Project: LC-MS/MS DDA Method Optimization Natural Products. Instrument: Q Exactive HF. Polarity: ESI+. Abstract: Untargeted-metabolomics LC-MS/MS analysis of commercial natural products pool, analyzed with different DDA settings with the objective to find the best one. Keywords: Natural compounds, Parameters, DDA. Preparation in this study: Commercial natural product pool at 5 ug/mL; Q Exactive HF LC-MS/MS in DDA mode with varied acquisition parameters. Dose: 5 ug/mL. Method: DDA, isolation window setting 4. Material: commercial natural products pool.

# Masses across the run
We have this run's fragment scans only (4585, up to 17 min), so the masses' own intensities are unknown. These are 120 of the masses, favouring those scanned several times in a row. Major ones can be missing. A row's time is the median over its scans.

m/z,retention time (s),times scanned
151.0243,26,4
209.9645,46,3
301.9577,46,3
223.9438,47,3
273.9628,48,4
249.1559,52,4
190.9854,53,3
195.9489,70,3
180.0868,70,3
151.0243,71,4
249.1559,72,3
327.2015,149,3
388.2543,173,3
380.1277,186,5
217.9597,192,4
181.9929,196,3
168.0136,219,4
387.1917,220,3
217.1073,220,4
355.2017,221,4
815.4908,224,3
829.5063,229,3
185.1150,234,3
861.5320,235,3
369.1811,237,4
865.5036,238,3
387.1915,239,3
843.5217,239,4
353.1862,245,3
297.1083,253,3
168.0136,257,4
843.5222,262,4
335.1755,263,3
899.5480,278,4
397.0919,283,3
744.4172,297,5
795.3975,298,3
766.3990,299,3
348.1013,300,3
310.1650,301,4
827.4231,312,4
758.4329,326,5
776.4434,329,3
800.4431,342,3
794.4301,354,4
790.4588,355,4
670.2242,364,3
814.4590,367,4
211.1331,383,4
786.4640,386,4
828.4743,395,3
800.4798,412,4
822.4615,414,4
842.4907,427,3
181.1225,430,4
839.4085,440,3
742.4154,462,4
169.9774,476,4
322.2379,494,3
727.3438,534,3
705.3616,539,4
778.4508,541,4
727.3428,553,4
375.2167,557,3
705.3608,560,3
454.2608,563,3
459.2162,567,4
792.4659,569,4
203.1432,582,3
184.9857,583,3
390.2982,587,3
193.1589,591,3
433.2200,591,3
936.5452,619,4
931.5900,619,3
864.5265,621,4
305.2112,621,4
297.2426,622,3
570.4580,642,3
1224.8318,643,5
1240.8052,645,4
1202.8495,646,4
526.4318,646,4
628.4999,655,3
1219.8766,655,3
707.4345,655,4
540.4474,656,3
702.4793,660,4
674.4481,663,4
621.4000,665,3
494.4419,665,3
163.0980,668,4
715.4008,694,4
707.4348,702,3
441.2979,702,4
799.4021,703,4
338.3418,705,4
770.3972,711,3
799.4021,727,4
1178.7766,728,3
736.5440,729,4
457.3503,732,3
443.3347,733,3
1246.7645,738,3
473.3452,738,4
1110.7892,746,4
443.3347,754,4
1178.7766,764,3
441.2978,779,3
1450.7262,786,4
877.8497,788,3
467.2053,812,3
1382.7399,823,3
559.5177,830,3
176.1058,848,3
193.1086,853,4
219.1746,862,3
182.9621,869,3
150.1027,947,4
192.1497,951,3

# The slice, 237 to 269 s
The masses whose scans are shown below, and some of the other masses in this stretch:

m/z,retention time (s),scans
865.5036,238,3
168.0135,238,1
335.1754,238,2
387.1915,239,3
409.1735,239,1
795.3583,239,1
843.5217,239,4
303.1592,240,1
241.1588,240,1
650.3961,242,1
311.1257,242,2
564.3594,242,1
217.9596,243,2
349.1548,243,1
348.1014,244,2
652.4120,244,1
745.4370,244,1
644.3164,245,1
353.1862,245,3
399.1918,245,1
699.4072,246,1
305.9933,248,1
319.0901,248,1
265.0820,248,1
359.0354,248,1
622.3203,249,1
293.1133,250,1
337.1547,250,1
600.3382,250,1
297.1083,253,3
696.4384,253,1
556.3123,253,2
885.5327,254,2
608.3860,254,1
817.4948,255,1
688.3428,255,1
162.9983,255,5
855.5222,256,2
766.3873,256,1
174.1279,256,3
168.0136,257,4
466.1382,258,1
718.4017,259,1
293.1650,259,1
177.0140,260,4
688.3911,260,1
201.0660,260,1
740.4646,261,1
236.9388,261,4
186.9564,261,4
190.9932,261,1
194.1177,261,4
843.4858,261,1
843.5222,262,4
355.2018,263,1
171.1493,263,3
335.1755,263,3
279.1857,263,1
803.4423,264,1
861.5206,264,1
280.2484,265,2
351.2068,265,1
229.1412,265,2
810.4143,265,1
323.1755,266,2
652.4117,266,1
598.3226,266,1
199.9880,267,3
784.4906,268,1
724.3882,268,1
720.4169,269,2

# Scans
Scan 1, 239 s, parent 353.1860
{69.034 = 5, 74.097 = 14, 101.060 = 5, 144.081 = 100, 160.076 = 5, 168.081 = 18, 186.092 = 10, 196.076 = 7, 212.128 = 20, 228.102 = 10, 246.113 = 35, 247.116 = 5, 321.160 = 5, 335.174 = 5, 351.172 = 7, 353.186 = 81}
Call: Likely formula C21H24N2O3 ([M+H]+, ion C21H25N2O3+). (p = 0.86).
Candidates for C21H24N2O3 [M+H]+, with the chance of each: CCC12CC(C(=O)OC)C3=Nc4ccccc4C34CCN(CC3OC31)C42 0.09; COC(=O)C12COC(C)C3=CCCN(CCc4c1[nH]c1ccccc41)C32 0.08; CCC12CN3CCc4c([nH]c5ccccc45)C(C(=O)OC)(C1)C3C1OC12 0.04; something else 0.79
Assigned peaks: m/z 69.034 C4H5O+; m/z 74.097 C4H12N+; m/z 101.060 C5H9O2+; m/z 144.081 C10H10N+; m/z 160.076 C10H10NO+; m/z 168.081 C12H10N+; m/z 186.092 C12H12NO+; m/z 196.076 C13H10NO+; m/z 212.128 C11H18NO3+; m/z 228.102 C14H14NO2+; m/z 246.113 C14H16NO3+; m/z 321.160 C20H21N2O2+ (loss of CH4O); m/z 353.186 C21H25N2O3+ precursor

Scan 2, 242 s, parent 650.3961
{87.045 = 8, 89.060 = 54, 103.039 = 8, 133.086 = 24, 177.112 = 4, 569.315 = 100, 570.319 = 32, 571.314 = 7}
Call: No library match. No confident formula. Fragments with one fitting formula: 133.086 C6H13O3+, 103.039 C4H7O3+, 89.060 C4H9O2+, 87.045 C4H7O2+.

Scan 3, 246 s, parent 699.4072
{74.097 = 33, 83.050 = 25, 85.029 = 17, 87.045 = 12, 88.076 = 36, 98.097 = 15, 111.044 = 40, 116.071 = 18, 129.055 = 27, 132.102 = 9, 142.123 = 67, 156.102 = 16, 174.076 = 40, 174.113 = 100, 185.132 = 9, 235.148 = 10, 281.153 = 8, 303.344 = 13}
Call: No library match. Ranked ion formulas (unconfirmed): C35H59N2O12+, score 0.11. Fragments with one fitting formula: 174.113 C8H16NO3+, 174.076 C7H12NO4+, 156.102 C8H14NO2+, 142.123 C8H16NO+, 129.055 C6H9O3+, 116.071 C5H10NO2+, 111.044 C6H7O2+, 98.097 C6H12N+, 88.076 C4H10NO+, 87.045 C4H7O2+, 85.029 C4H5O2+, 83.050 C5H7O+.

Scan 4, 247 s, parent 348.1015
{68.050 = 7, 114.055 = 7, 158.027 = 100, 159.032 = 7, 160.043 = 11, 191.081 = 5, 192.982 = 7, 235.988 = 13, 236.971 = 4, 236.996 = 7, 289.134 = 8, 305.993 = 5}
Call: Likely formula C16H17N3O4S ([M+H]+, ion C16H18N3O4S+). (p = 0.95). Class: Lactams.
Assigned peaks: m/z 68.050 C4H6N+; m/z 114.055 C5H8NO2+; m/z 158.027 C6H8NO2S+; m/z 160.043 C6H10NO2S+; m/z 191.081 C10H11N2O2+

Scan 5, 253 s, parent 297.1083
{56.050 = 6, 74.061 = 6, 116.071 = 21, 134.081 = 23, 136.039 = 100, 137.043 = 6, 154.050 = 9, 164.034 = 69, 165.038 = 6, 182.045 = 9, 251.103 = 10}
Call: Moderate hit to methyl 2-[(3-formamido-2-hydroxybenzoyl)amino]-3-hydroxybutanoate, COC(=O)C(NC(=O)c1cccc(NC=O)c1O)C(C)O; C13H16N2O6 as [M+H]+. The formula is firmer than the structure. (Benzene and substituted derivatives).
Assigned peaks: m/z 74.061 C3H8NO+; m/z 116.071 C5H10NO2+; m/z 134.081 C5H12NO3+; m/z 136.039 C7H6NO2+; m/z 154.050 C7H8NO3+; m/z 164.034 C8H6NO3+; m/z 182.045 C8H8NO4+; m/z 251.103 C12H15N2O4+ (loss of CH2O2)

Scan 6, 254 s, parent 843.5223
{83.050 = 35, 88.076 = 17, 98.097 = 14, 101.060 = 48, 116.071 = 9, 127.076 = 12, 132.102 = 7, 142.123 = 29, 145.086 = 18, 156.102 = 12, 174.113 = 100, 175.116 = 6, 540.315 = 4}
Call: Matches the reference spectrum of Spiramycin. Formula C43H74N2O14, ion [M+H]+, structure C1(C)OC(OC2C(C)OC(OC3C(CC=O)CC(C)C(OC4CCC(N(C)C)C(C)O4)C=CC=CCC(C)OC(=O)CC(O)C3OC)C(O)C2N(C)C)CC(C)(O)C1O. Compound class: Organic oxygen compounds > Organooxygen compounds.
Assigned peaks: m/z 83.050 C5H7O+; m/z 88.076 C4H10NO+; m/z 98.097 C6H12N+; m/z 101.060 C5H9O2+; m/z 116.071 C5H10NO2+; m/z 127.076 C7H11O2+; m/z 132.102 C6H14NO2+; m/z 142.123 C8H16NO+; m/z 145.086 C7H13O3+; m/z 156.102 C8H14NO2+; m/z 174.113 C8H16NO3+

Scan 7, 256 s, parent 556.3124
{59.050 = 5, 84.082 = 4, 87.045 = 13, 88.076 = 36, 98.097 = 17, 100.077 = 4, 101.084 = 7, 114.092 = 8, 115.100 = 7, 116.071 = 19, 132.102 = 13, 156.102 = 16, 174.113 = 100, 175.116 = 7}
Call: Ion formula C28H46NO10+; adduct and structure open. (p = 1.00). Class: Organooxygen compounds.
Assigned peaks: m/z 59.050 C3H7O+; m/z 84.082 C5H10N+; m/z 87.045 C4H7O2+; m/z 88.076 C4H10NO+; m/z 98.097 C6H12N+; m/z 100.077 C5H10NO+; m/z 114.092 C6H12NO+; m/z 116.071 C5H10NO2+; m/z 132.102 C6H14NO2+; m/z 156.102 C8H14NO2+; m/z 174.113 C8H16NO3+

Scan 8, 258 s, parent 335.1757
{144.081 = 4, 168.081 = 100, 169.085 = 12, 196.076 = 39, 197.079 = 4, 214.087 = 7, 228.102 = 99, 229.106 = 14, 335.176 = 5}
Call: Ion formula C21H23N2O2+; adduct and structure open. (p = 1.00).
Assigned peaks: m/z 144.081 C10H10N+; m/z 168.081 C12H10N+; m/z 196.076 C13H10NO+; m/z 214.087 C13H12NO2+; m/z 228.102 C14H14NO2+; m/z 335.176 C21H23N2O2+ precursor

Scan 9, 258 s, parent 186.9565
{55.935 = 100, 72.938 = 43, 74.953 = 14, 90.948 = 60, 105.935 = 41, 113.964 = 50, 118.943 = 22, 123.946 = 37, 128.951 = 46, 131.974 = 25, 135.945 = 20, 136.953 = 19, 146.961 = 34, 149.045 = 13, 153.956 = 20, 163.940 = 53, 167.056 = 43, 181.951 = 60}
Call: Reads as inorganic or metal-containing ion. (p = 0.80)

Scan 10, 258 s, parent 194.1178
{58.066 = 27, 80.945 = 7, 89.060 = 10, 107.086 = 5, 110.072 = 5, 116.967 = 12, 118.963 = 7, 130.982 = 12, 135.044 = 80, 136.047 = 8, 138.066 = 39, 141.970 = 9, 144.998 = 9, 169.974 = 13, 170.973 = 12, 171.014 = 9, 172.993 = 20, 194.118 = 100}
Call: Likely formula C11H15NO2 ([M+H]+, ion C11H16NO2+).

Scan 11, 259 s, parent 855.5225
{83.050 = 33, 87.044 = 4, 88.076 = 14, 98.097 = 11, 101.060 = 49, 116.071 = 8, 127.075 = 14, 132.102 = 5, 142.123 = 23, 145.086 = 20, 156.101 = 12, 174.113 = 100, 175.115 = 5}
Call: Tentatively C=COC1C(O)CC(=O)OC(C)CC=CC=CC(OC2CCC(N(C)C)C(C)O2)C(C)CC(CC=O)C1OC1OC(C)C(OC2CC(C)(O)C(O)C(C)O2)C(N(C)C)C1O or a related isomer (C44H74N2O14, [M+H]+). (p = 0.53). Class: Organooxygen compounds.
Candidates for C44H74N2O14 [M+H]+, with the chance of each: C=COC1C(O)CC(=O)OC(C)CC=CC=CC(OC2CCC(N(C)C)C(C)O2)C(C)CC(CC=O)C1OC1OC(C)C(OC2CC(C)(O)C(O)C(C)O2)C(N(C)C)C1O 0.35; 17-Methylenespiramycin, C=C(C=O)C1CC(C)C(OC2CCC(N(C)C)C(C)O2)C=CC=CCC(C)OC(=O)CC(O)C(OC)C1OC1OC(C)C(OC2CC(C)(O)C(O)C(C)O2)C(N(C)C)C1O 0.29; CC(=O)OC1CC(=O)OC(C)CC=CC=CC(OC2CCC(N(C)C)C(C)O2)C(C)CC(CC=O)C(OC2OC(C)C(OC3CC(C)(O)C(O)C(C)O3)C(N(C)C)C2O)C1 0.03; something else 0.33
Assigned peaks: m/z 83.050 C5H7O+; m/z 87.044 C4H7O2+; m/z 88.076 C4H10NO+; m/z 98.097 C6H12N+; m/z 101.060 C5H9O2+; m/z 116.071 C5H10NO2+; m/z 127.075 C7H11O2+; m/z 132.102 C6H14NO2+; m/z 142.123 C8H16NO+; m/z 145.086 C7H13O3+; m/z 156.101 C8H14NO2+; m/z 174.113 C8H16NO3+

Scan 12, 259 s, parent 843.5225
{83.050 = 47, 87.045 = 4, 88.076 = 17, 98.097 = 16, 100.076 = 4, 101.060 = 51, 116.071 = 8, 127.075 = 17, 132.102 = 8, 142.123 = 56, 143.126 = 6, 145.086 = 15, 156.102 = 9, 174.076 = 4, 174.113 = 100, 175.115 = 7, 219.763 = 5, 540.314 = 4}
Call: Putatively Spiramycin (C43H74N2O14, [M+H]+): N(C)(C)C1CCC(OC2C=CC=CCC(C)OC(=O)CC(O)C(OC)C(OC3OC(C)C(OC4CC(C)(O)C(O)C(C)O4)C(N(C)C)C3O)C(CC=O)CC2C)OC1C Regioisomers cannot be ruled out by MS2. Class: Organic oxygen compounds > Organooxygen compounds.
Assigned peaks: m/z 83.050 C5H7O+; m/z 87.045 C4H7O2+; m/z 88.076 C4H10NO+; m/z 98.097 C6H12N+; m/z 100.076 C5H10NO+; m/z 101.060 C5H9O2+; m/z 116.071 C5H10NO2+; m/z 127.075 C7H11O2+; m/z 132.102 C6H14NO2+; m/z 142.123 C8H16NO+; m/z 145.086 C7H13O3+; m/z 156.102 C8H14NO2+; m/z 174.113 C8H16NO3+

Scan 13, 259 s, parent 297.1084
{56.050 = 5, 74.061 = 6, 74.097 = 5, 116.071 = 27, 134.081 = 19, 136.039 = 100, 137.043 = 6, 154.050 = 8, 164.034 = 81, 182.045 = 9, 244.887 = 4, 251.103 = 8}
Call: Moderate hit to methyl 2-[(3-formamido-2-hydroxybenzoyl)amino]-3-hydroxybutanoate, COC(=O)C(NC(=O)c1cccc(NC=O)c1O)C(C)O; C13H16N2O6 as [M+H]+. The formula is firmer than the structure. (Benzenoids > Benzene and substituted derivatives).
Assigned peaks: m/z 74.061 C3H8NO+; m/z 116.071 C5H10NO2+; m/z 134.081 C5H12NO3+; m/z 136.039 C7H6NO2+; m/z 154.050 C7H8NO3+; m/z 164.034 C8H6NO3+; m/z 182.045 C8H8NO4+; m/z 251.103 C12H15N2O4+ (loss of CH2O2)

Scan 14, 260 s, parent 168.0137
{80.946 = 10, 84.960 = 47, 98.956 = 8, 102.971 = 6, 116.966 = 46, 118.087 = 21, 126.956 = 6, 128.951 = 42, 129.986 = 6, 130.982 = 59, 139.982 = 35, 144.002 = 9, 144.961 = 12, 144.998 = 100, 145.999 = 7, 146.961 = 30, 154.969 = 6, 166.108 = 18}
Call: Reads as inorganic or metal-containing ion. (p = 0.80)

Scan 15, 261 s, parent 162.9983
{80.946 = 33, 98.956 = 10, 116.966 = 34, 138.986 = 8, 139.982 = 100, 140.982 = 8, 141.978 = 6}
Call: Reads as inorganic or metal-containing ion. (p = 0.80)

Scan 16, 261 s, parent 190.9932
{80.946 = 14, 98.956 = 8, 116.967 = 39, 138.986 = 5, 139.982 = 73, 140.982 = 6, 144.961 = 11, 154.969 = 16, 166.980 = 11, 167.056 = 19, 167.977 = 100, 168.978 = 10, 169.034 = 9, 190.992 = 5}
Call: Reads as inorganic or metal-containing ion. (p = 0.80)

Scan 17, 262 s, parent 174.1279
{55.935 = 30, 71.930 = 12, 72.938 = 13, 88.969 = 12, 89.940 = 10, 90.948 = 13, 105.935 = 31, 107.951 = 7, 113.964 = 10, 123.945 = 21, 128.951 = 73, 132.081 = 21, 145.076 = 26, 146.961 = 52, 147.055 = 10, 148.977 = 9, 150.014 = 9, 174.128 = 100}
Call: Tentative composition C12H16N+. Some main peaks are unassigned, so the spectrum may be mixed.

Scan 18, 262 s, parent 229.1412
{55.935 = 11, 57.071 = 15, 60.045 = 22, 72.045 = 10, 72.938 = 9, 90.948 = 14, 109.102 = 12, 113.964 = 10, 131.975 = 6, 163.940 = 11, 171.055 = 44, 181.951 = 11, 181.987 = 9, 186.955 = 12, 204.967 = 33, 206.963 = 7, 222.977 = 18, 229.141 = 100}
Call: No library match. No confident formula.

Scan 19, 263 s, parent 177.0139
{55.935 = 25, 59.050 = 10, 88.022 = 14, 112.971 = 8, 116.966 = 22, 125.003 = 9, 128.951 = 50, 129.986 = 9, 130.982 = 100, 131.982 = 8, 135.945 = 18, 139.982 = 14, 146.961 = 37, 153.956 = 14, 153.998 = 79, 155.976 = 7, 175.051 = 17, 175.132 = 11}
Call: Reads as inorganic or metal-containing ion. A better scan would help confirm this. (p = 0.78)

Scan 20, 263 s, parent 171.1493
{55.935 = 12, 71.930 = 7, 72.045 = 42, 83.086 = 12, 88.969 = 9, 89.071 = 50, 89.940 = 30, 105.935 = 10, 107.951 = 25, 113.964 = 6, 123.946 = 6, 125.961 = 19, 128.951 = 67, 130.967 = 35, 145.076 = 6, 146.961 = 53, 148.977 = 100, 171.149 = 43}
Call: Likely formula C9H18N2O ([M+H]+, ion C9H19N2O+). Some main peaks are unassigned, so the spectrum may be mixed.

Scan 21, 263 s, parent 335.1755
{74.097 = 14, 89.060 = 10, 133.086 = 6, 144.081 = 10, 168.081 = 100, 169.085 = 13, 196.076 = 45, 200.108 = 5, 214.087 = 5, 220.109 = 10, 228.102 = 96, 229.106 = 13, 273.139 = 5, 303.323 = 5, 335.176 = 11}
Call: Likely formula C21H22N2O2 ([M+H]+, ion C21H23N2O2+). (p = 0.83).
Candidates, with the chance of each: C=C(C(=O)OC)c1[nH]c2ccccc2c1CC[n+]1cccc(CC)c1 as [M]+ 0.06; Lochnericine, CCC12CC(C(=O)OC)=C3Nc4ccccc4C34CCN(CC3OC31)C42 as [M+H-H2O]+ 0.05; C=CC12C=CCN3CCC4(C(=C(C(=O)OC)C1)Nc1ccccc14)C32 as [M+H]+ 0.04; something else 0.85
Assigned peaks: m/z 74.097 C4H12N+; m/z 144.081 C10H10N+; m/z 168.081 C12H10N+; m/z 196.076 C13H10NO+; m/z 200.108 C13H14NO+; m/z 214.087 C13H12NO2+; m/z 228.102 C14H14NO2+; m/z 273.139 C19H17N2+ (loss of C2H6O2); m/z 335.176 C21H23N2O2+ precursor

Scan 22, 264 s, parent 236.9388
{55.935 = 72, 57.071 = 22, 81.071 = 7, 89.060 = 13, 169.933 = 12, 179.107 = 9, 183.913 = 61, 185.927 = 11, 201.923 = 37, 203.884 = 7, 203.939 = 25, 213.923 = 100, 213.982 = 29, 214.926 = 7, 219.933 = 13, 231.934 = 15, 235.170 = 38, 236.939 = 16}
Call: Reads as inorganic or metal-containing ion. (p = 0.80)

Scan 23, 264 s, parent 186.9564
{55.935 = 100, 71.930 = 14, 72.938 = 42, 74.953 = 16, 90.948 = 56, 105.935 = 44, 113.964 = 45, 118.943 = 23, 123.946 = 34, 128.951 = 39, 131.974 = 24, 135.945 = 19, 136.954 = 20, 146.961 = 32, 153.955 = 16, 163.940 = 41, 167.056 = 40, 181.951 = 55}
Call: Reads as inorganic or metal-containing ion. (p = 0.80)

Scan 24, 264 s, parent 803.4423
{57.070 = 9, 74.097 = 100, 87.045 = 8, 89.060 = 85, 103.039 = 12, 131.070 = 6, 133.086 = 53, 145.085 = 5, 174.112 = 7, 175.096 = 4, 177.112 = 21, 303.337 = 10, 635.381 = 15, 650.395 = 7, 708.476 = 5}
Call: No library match. No confident formula. Fragments with one fitting formula: 133.086 C6H13O3+, 103.039 C4H7O3+, 89.060 C4H9O2+, 87.045 C4H7O2+.

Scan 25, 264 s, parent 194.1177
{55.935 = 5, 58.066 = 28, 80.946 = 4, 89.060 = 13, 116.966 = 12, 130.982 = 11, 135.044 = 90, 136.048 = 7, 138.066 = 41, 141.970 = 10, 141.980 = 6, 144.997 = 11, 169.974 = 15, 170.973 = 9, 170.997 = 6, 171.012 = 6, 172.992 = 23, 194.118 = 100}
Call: Likely formula C11H15NO2 ([M+H]+, ion C11H16NO2+).

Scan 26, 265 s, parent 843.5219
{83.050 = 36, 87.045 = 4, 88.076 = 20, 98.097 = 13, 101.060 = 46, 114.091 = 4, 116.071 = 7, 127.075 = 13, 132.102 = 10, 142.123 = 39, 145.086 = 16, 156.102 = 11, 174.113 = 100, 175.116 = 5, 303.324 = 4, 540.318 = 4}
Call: Spiramycin, C43H74N2O14, [M+H]+, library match (level 2). SMILES COC1C(O)CC(=O)OC(C)CC=CC=CC(OC2CCC(N(C)C)C(C)O2)C(C)CC(CC=O)C1OC1OC(C)C(OC2CC(C)(O)C(O)C(C)O2)C(N(C)C)C1O. (Organic oxygen compounds > Organooxygen compounds).
Assigned peaks: m/z 83.050 C5H7O+; m/z 88.076 C4H10NO+; m/z 98.097 C6H12N+; m/z 101.060 C5H9O2+; m/z 116.071 C5H10NO2+; m/z 127.075 C7H11O2+; m/z 132.102 C6H14NO2+; m/z 142.123 C8H16NO+; m/z 145.086 C7H13O3+; m/z 156.102 C8H14NO2+; m/z 174.113 C8H16NO3+

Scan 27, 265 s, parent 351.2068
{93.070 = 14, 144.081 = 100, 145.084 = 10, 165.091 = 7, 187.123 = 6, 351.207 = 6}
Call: Tentative composition C22H27N2O2+. (p = 0.73).
Assigned peaks: m/z 93.070 C7H9+; m/z 144.081 C10H10N+; m/z 165.091 C10H13O2+; m/z 187.123 C12H15N2+; m/z 351.207 C22H27N2O2+ precursor

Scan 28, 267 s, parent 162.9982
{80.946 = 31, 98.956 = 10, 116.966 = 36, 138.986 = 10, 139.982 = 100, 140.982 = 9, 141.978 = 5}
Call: Reads as inorganic or metal-containing ion. (p = 0.80)

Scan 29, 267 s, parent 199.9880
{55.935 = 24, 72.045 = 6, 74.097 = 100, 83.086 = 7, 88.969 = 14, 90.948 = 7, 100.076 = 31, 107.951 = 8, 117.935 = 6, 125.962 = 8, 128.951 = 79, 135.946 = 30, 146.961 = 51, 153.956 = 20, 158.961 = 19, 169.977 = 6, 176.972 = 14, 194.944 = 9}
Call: Reads as inorganic or metal-containing ion. (p = 0.80)

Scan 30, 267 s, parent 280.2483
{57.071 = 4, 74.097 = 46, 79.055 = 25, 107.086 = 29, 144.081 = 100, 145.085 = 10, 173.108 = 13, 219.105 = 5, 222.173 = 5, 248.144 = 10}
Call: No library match. No confident formula. Fragments with one fitting formula: 79.055 C6H7+.

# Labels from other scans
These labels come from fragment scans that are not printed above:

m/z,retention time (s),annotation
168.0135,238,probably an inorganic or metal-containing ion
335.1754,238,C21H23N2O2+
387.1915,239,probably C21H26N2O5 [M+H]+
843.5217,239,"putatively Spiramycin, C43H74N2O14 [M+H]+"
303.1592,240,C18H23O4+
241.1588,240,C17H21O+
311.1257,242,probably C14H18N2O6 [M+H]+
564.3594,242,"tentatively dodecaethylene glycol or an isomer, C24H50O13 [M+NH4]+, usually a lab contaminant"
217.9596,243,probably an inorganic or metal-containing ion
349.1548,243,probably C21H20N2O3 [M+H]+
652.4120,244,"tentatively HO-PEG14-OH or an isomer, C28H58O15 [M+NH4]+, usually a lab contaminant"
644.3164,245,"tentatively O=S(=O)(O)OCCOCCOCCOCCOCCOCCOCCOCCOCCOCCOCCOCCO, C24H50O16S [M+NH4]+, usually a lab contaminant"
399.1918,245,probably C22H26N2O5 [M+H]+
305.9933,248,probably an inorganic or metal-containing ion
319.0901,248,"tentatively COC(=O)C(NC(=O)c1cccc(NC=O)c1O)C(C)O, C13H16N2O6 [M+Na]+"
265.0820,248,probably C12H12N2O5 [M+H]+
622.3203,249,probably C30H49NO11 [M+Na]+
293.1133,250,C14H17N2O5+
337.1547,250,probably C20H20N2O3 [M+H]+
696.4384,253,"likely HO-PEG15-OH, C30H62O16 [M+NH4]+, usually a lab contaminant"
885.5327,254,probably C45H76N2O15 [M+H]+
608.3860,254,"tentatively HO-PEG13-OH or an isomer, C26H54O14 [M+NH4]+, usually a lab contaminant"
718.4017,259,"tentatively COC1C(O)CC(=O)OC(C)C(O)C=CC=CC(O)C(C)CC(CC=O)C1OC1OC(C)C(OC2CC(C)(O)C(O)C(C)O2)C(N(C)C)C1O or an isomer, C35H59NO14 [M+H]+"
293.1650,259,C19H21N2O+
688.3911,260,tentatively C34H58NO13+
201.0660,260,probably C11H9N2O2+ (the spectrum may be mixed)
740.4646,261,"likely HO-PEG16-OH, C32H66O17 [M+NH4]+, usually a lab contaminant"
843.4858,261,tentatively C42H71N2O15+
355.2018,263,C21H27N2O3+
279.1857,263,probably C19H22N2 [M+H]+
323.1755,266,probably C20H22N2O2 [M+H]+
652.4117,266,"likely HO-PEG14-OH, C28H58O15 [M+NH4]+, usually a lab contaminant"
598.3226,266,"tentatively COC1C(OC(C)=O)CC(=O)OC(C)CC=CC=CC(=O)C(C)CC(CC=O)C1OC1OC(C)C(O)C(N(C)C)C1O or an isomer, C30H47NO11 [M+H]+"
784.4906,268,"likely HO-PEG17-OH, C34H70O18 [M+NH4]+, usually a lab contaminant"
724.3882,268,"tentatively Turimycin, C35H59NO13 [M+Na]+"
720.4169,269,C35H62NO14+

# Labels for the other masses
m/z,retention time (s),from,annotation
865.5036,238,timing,probably [M+Na]+ of the molecule that gives 843.5217 (putatively Spiramycin)
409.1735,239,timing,probably [M+Na]+ of the molecule that gives 387.1915 (C21H26N2O5)
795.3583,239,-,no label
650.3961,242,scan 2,no label
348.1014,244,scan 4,probably C16H17N3O4S [M+H]+
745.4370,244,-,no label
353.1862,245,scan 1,probably C21H24N2O3 [M+H]+
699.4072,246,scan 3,no label
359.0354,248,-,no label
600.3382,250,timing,probably [M+H]+ of the molecule that gives 622.3203 (C30H49NO11)
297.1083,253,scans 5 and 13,"tentatively methyl 2-[(3-formamido-2-hydroxybenzoyl)amino]-3-hydroxybutanoate or an isomer, C13H16N2O6 [M+H]+"
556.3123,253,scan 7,C28H46NO10+
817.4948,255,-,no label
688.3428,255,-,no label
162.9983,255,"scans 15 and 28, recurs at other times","probably an inorganic or metal-containing ion (perhaps background, or a peak's tail)"
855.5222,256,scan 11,"tentatively C=COC1C(O)CC(=O)OC(C)CC=CC=CC(OC2CCC(N(C)C)C(C)O2)C(C)CC(CC=O)C1OC1OC(C)C(OC2CC(C)(O)C(O)C(C)O2)C(N(C)C)C1O or an isomer, C44H74N2O14 [M+H]+"
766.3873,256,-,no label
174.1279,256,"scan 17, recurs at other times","tentatively C12H16N+ (the spectrum may be mixed) (perhaps background, or a peak's tail)"
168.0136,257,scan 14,probably an inorganic or metal-containing ion
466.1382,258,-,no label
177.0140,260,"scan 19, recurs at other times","probably an inorganic or metal-containing ion (perhaps background, or a peak's tail)"
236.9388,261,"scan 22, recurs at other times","probably an inorganic or metal-containing ion (perhaps background, or a peak's tail)"
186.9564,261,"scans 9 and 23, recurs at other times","probably an inorganic or metal-containing ion (perhaps background, or a peak's tail)"
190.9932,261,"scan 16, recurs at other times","probably an inorganic or metal-containing ion (perhaps background, or a peak's tail)"
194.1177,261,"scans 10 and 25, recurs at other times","probably C11H15NO2 [M+H]+ (perhaps background, or a peak's tail)"
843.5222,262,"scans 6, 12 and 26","putatively Spiramycin, C43H74N2O14 [M+H]+"
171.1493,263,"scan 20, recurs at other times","probably C9H18N2O [M+H]+ (the spectrum may be mixed) (perhaps background, or a peak's tail)"
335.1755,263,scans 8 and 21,probably C21H22N2O2 [M+H]+
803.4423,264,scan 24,no label
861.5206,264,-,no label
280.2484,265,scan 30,no label
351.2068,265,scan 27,tentatively C22H27N2O2+
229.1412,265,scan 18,no label
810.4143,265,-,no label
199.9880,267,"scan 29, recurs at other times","probably an inorganic or metal-containing ion (perhaps background, or a peak's tail)"

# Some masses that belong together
- At 239 s, 2 masses probably come from one molecule, C21H26N2O5: 387.1915 [M+H]+ and 409.1735 [M+Na]+.
- At 239 s, 2 masses probably come from one molecule, putatively Spiramycin (C43H74N2O14): 843.5217 [M+H]+ and 865.5036 [M+Na]+.
- At 249 s, 2 masses probably come from one molecule, C30H49NO11: 622.3203 [M+Na]+ and 600.3382 [M+H]+.